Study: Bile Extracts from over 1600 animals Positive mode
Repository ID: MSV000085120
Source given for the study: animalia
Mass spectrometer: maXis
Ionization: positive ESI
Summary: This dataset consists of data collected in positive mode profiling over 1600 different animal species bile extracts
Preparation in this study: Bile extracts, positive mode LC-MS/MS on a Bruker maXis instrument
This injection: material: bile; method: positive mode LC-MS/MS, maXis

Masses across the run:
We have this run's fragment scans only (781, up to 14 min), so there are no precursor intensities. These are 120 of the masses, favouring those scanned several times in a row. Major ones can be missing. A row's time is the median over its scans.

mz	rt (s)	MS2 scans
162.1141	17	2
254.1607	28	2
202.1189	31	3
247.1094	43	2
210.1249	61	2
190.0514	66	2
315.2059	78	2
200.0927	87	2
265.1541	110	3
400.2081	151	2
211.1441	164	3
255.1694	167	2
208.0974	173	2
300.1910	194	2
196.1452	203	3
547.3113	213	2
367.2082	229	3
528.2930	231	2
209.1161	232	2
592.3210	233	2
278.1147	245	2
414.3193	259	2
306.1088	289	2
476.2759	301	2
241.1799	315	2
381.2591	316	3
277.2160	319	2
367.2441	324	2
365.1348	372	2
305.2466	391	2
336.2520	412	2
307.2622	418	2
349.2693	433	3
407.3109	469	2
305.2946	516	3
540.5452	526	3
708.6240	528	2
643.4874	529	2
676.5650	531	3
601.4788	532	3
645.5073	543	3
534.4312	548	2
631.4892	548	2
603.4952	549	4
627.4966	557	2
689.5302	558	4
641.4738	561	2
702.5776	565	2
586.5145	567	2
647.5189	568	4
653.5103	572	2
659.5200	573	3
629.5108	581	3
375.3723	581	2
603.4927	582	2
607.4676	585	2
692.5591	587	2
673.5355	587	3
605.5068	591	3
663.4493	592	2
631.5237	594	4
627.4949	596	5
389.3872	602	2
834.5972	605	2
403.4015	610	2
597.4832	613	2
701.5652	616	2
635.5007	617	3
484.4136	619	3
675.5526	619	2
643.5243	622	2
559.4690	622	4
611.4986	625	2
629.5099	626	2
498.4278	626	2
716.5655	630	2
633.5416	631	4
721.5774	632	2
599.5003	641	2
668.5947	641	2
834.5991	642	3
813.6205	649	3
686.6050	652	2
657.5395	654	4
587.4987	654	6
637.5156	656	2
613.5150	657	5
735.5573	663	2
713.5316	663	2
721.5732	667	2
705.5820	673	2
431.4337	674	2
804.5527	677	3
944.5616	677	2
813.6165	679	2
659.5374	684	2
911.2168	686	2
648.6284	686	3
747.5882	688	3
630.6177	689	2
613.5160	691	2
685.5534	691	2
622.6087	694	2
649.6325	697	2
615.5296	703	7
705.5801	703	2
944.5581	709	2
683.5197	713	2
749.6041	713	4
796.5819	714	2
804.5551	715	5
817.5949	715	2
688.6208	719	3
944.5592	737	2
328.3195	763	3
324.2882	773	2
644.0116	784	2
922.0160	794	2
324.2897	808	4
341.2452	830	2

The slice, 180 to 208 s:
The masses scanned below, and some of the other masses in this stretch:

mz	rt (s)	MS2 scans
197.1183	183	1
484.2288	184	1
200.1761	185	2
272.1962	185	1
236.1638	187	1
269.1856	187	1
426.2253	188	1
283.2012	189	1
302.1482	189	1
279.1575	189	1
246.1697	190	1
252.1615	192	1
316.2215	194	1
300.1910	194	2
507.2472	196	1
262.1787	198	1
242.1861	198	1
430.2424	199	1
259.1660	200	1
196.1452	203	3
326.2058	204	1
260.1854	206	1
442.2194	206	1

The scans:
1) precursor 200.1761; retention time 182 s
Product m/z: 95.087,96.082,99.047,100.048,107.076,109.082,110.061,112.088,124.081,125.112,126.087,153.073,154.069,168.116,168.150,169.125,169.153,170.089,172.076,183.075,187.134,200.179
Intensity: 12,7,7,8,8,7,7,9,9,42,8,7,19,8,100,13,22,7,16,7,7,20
Mass differences fit CH4O to 168.150. Fragments with one fitting formula: 96.082 C6H10N+. No confident formula. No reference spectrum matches.

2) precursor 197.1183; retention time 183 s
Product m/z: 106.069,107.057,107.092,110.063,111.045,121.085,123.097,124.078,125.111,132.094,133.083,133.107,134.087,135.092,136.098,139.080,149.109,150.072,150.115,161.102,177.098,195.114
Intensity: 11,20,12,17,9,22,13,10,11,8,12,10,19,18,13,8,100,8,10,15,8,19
Fragments with one fitting formula: 121.085 C5H13O3+, 111.045 C6H7O2+. No confident formula. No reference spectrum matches.

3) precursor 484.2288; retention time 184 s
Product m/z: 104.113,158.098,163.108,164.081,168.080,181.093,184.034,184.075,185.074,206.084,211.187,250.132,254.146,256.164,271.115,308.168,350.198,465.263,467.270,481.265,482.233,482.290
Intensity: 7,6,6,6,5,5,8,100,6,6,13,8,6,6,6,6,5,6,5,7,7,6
Tentatively the lipid PC 12:1;O2 (C20H38NO10P, [M+H]+). This scan alone may not settle the call.
Assigned peaks: 350.198 C19H28NO5+; 308.168 C13H26NO7+; 271.115 C13H19O6+; 184.075 C12H10NO+; 168.080 C12H10N+

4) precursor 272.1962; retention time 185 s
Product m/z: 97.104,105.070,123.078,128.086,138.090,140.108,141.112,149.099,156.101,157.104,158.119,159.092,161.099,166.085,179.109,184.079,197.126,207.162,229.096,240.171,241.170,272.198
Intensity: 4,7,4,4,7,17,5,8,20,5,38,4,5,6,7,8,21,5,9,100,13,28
Mass differences fit CH4O to 240.171. Fragments with one fitting formula: 158.119 C8H16NO2+, 140.108 C8H14NO+, 105.070 C8H9+. Ranked ion formulas (unconfirmed): C13H26N3O3+, score 0.41. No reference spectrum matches.

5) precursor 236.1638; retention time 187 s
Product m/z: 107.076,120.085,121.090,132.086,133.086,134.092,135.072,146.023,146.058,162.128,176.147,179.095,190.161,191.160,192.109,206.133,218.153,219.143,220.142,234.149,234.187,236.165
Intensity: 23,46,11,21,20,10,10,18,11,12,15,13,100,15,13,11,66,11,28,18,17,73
Best ion formula, uncertain: C14H22NO2+.

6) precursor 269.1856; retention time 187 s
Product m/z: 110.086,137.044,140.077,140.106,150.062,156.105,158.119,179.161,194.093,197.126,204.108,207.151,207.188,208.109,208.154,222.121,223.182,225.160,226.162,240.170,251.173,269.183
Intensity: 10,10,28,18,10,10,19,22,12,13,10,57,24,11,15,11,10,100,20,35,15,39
Best ion formula, uncertain: C14H25N2O3+.

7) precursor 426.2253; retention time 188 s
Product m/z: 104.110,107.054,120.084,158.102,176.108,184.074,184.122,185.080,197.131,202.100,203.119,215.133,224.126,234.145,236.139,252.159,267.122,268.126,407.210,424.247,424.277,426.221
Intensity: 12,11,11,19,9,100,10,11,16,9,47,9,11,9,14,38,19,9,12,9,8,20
Ion C18H37NO8P+, likely [M+H]+ of C18H36NO8P; structure open. Likely class: Glycerophospholipids. This scan alone may not settle the call.
Structure candidates for C18H36NO8P [M+H]+, most likely first: PC(5:0/5:0), CCCCC(=O)OCC(COP(=O)([O-])OCC[N+](C)(C)C)OC(=O)CCCC (0.07); something else (0.93)
Assigned peaks: 426.221 C18H37NO8P+ precursor; 236.139 C10H23NO3P+; 185.080 C9H13O4+; 176.108 C11H14NO+

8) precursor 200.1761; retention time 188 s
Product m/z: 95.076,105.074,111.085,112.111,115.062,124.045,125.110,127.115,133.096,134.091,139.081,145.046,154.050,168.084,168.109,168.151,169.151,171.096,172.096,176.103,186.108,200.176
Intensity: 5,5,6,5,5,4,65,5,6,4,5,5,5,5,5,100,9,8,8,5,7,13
Mass differences fit CH4O to 168.151. No confident formula. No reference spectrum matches.

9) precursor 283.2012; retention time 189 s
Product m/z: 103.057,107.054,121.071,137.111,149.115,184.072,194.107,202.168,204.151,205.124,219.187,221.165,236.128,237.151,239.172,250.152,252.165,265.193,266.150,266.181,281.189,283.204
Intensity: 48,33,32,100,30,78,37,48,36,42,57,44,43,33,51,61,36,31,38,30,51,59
Mass differences fit CH2O2 + H2O to 219.187. No confident formula. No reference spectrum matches.

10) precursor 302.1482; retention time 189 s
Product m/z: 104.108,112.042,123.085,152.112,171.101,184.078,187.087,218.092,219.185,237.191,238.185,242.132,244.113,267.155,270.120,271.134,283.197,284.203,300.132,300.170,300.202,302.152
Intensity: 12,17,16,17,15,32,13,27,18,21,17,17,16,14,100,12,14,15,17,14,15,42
Best ion formula, uncertain: C16H20N3O3+. Another ion of the same compound would help confirm this. Some main peaks are unassigned, so the spectrum may be mixed.

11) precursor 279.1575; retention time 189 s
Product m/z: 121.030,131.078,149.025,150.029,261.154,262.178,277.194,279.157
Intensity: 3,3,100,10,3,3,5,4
Ion C16H23O4+, likely [M+H]+ of C16H22O4; structure open. Some main peaks are unassigned, so the spectrum may be mixed.

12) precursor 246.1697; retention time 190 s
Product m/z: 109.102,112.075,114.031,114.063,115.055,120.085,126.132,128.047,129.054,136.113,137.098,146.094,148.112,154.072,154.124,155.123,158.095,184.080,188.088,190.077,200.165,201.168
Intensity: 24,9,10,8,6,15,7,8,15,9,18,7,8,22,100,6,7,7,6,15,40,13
Composition C12H24NO4+; not identified further.
Assigned peaks: 200.165 C11H22NO2+; 154.124 C9H16NO+; 148.112 C10H14N+; 136.113 C9H14N+; 129.054 C6H9O3+; 115.055 C9H7+; 112.075 C6H10NO+; 109.102 C8H13+

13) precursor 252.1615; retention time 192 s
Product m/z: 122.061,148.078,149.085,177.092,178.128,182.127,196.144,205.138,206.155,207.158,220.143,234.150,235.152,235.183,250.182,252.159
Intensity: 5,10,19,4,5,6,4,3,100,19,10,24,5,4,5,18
Ion C14H22NO3+, likely [M+H]+ of C14H21NO3; structure open.
Assigned peaks: 252.159 C14H22NO3+ precursor; 234.150 C14H20NO2+; 206.155 C13H20NO+; 122.061 C7H8NO+

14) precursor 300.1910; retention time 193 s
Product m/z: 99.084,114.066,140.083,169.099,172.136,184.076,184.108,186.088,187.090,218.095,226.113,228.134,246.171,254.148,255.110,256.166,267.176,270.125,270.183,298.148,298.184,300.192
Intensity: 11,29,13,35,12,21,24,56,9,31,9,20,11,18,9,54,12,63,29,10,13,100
Mass differences fit CH2O to 270.183, C2H6O to 254.148. No confident formula. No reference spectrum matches.

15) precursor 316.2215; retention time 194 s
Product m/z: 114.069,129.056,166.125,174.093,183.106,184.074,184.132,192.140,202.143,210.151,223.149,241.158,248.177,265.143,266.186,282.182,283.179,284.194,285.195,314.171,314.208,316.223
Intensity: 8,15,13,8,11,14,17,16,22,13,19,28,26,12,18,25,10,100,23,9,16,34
Mass differences fit CH4O to 284.194. Ranked ion formulas (unconfirmed): C15H30N3O4+, score 0.18. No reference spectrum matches.

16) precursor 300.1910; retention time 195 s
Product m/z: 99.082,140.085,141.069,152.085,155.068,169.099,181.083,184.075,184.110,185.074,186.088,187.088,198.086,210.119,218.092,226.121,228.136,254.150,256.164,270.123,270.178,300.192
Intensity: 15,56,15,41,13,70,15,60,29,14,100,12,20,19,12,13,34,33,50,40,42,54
Mass differences fit C2H6O to 254.150. No confident formula. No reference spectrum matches.

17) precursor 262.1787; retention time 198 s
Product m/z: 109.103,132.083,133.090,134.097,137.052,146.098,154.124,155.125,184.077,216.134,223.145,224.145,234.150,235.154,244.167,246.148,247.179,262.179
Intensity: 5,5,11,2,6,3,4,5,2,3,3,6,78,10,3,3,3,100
Ion C16H24NO2+, likely [M+H]+ of C16H23NO2; structure open.
Structure candidates for C16H23NO2 [M+H]+, most likely first: Ethoheptazine, CCOC(=O)C1(c2ccccc2)CCCN(C)CC1 (0.34); something else (0.66)
Assigned peaks: 262.179 C16H24NO2+ precursor; 244.167 C16H22NO+; 234.150 C14H20NO2+

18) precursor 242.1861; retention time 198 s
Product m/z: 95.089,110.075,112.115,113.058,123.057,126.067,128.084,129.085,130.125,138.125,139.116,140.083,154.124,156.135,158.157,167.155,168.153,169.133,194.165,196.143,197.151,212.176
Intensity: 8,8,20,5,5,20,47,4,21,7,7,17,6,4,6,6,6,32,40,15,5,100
Mass differences fit CH2O to 212.176, C2H6O to 196.143. Fragments with one fitting formula: 167.155 C10H19N2+. Ranked ion formulas (unconfirmed): C12H24N3O2+, score 0.28. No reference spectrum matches.

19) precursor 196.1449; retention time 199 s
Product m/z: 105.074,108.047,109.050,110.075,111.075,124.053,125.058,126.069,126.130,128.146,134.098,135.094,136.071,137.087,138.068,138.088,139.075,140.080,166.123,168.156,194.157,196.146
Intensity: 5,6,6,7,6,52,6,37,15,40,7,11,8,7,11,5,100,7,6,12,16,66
Composition C10H18N3O+; not identified further. This scan alone may not settle the call. Some main peaks are unassigned, so the spectrum may be mixed.

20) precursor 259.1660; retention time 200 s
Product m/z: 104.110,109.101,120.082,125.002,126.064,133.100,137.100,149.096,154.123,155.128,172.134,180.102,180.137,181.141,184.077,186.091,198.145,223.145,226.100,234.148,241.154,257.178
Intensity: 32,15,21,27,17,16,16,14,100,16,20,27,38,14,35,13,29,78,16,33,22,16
Mass differences fit 2 H2O to 223.145. Ranked ion formulas (unconfirmed): C12H23N2O4+, score 0.51. Top candidate: [M+H]+ of C12H22N2O4. Assuming C12H23N2O4+: assigned ions: 241.154 C12H21N2O3+, 223.145 C12H19N2O2+, 180.137 C11H18NO+, 180.102 C10H14NO2+, 172.134 C9H18NO2+, 154.123 C9H16NO+, 149.096 C10H13O+, 133.100 C10H13+, 120.082 C8H10N+, 109.101 C8H13+. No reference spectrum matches.

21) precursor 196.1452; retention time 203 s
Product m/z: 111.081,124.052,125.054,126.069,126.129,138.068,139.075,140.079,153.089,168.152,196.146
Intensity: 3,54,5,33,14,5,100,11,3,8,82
Ion C10H18N3O+, likely [M+H]+ of C10H17N3O; structure open. This scan alone may not settle the call.
Structure candidates for C10H17N3O [M+H]+, most likely first: CCCCCC=C1C(=O)NC(=N)N1C (in silico) (0.12); 4-[[methyl(pentyl)amino]methylidene]-1H-imidazol-5-one, CCCCCN(C)C=C1N=CNC1=O (0.05); 2-amino-4-methyl-5-(3-methylbutyl)-1H-pyrimidin-6-one, Cc1nc(N)[nH]c(=O)c1CCC(C)C (0.03); something else (0.80)
Assigned peaks: 196.146 C10H18N3O+ precursor; 138.068 C6H8N3O+; 126.129 C8H16N+

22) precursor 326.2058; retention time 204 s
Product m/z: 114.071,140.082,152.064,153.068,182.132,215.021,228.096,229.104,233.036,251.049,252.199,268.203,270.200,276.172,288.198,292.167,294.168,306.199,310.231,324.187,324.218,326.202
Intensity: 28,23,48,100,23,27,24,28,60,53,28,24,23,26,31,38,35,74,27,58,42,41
Mass differences fit HF to 306.199. No confident formula. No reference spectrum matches.

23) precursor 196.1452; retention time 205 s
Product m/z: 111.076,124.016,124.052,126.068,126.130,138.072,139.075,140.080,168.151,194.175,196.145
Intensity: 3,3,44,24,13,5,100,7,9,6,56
Best ion formula, uncertain: C10H18N3O+. This scan alone may not settle the call.

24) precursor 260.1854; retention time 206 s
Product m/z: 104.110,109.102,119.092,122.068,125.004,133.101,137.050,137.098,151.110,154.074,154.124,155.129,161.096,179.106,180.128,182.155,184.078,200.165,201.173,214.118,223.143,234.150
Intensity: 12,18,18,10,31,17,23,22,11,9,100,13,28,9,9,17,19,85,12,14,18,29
Mass differences fit C2H4O2 to 200.165. Fragments with one fitting formula: 109.102 C8H13+. No confident formula. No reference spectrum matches.

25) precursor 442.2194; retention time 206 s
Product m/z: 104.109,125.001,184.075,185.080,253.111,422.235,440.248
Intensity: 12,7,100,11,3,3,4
Ion C18H37NO9P+, likely [M+H]+ of C18H36NO9P; structure open. Likely class: Glycerophospholipids. This scan alone may not settle the call.
Assigned peaks: 125.001 C2H6O4P+

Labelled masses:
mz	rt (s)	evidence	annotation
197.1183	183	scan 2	no label
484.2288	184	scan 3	tentatively PC 12:1;O2, C20H38NO10P [M+H]+
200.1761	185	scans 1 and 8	no label
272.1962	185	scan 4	no label
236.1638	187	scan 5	tentatively C14H22NO2+
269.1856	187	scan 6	tentatively C14H25N2O3+
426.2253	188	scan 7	probably C18H36NO8P [M+H]+
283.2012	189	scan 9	no label
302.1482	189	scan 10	tentatively C16H20N3O3+ (the spectrum may be mixed)
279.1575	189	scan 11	probably C16H22O4 [M+H]+ (the spectrum may be mixed)
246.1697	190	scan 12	C12H24NO4+
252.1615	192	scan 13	probably C14H21NO3 [M+H]+
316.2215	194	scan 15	no label
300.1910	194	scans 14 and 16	no label
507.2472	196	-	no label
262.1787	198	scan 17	probably C16H23NO2 [M+H]+
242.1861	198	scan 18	no label
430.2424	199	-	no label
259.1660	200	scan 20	no label
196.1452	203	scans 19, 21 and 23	probably C10H17N3O [M+H]+
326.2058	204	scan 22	no label
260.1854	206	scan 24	no label
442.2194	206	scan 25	probably C18H36NO9P [M+H]+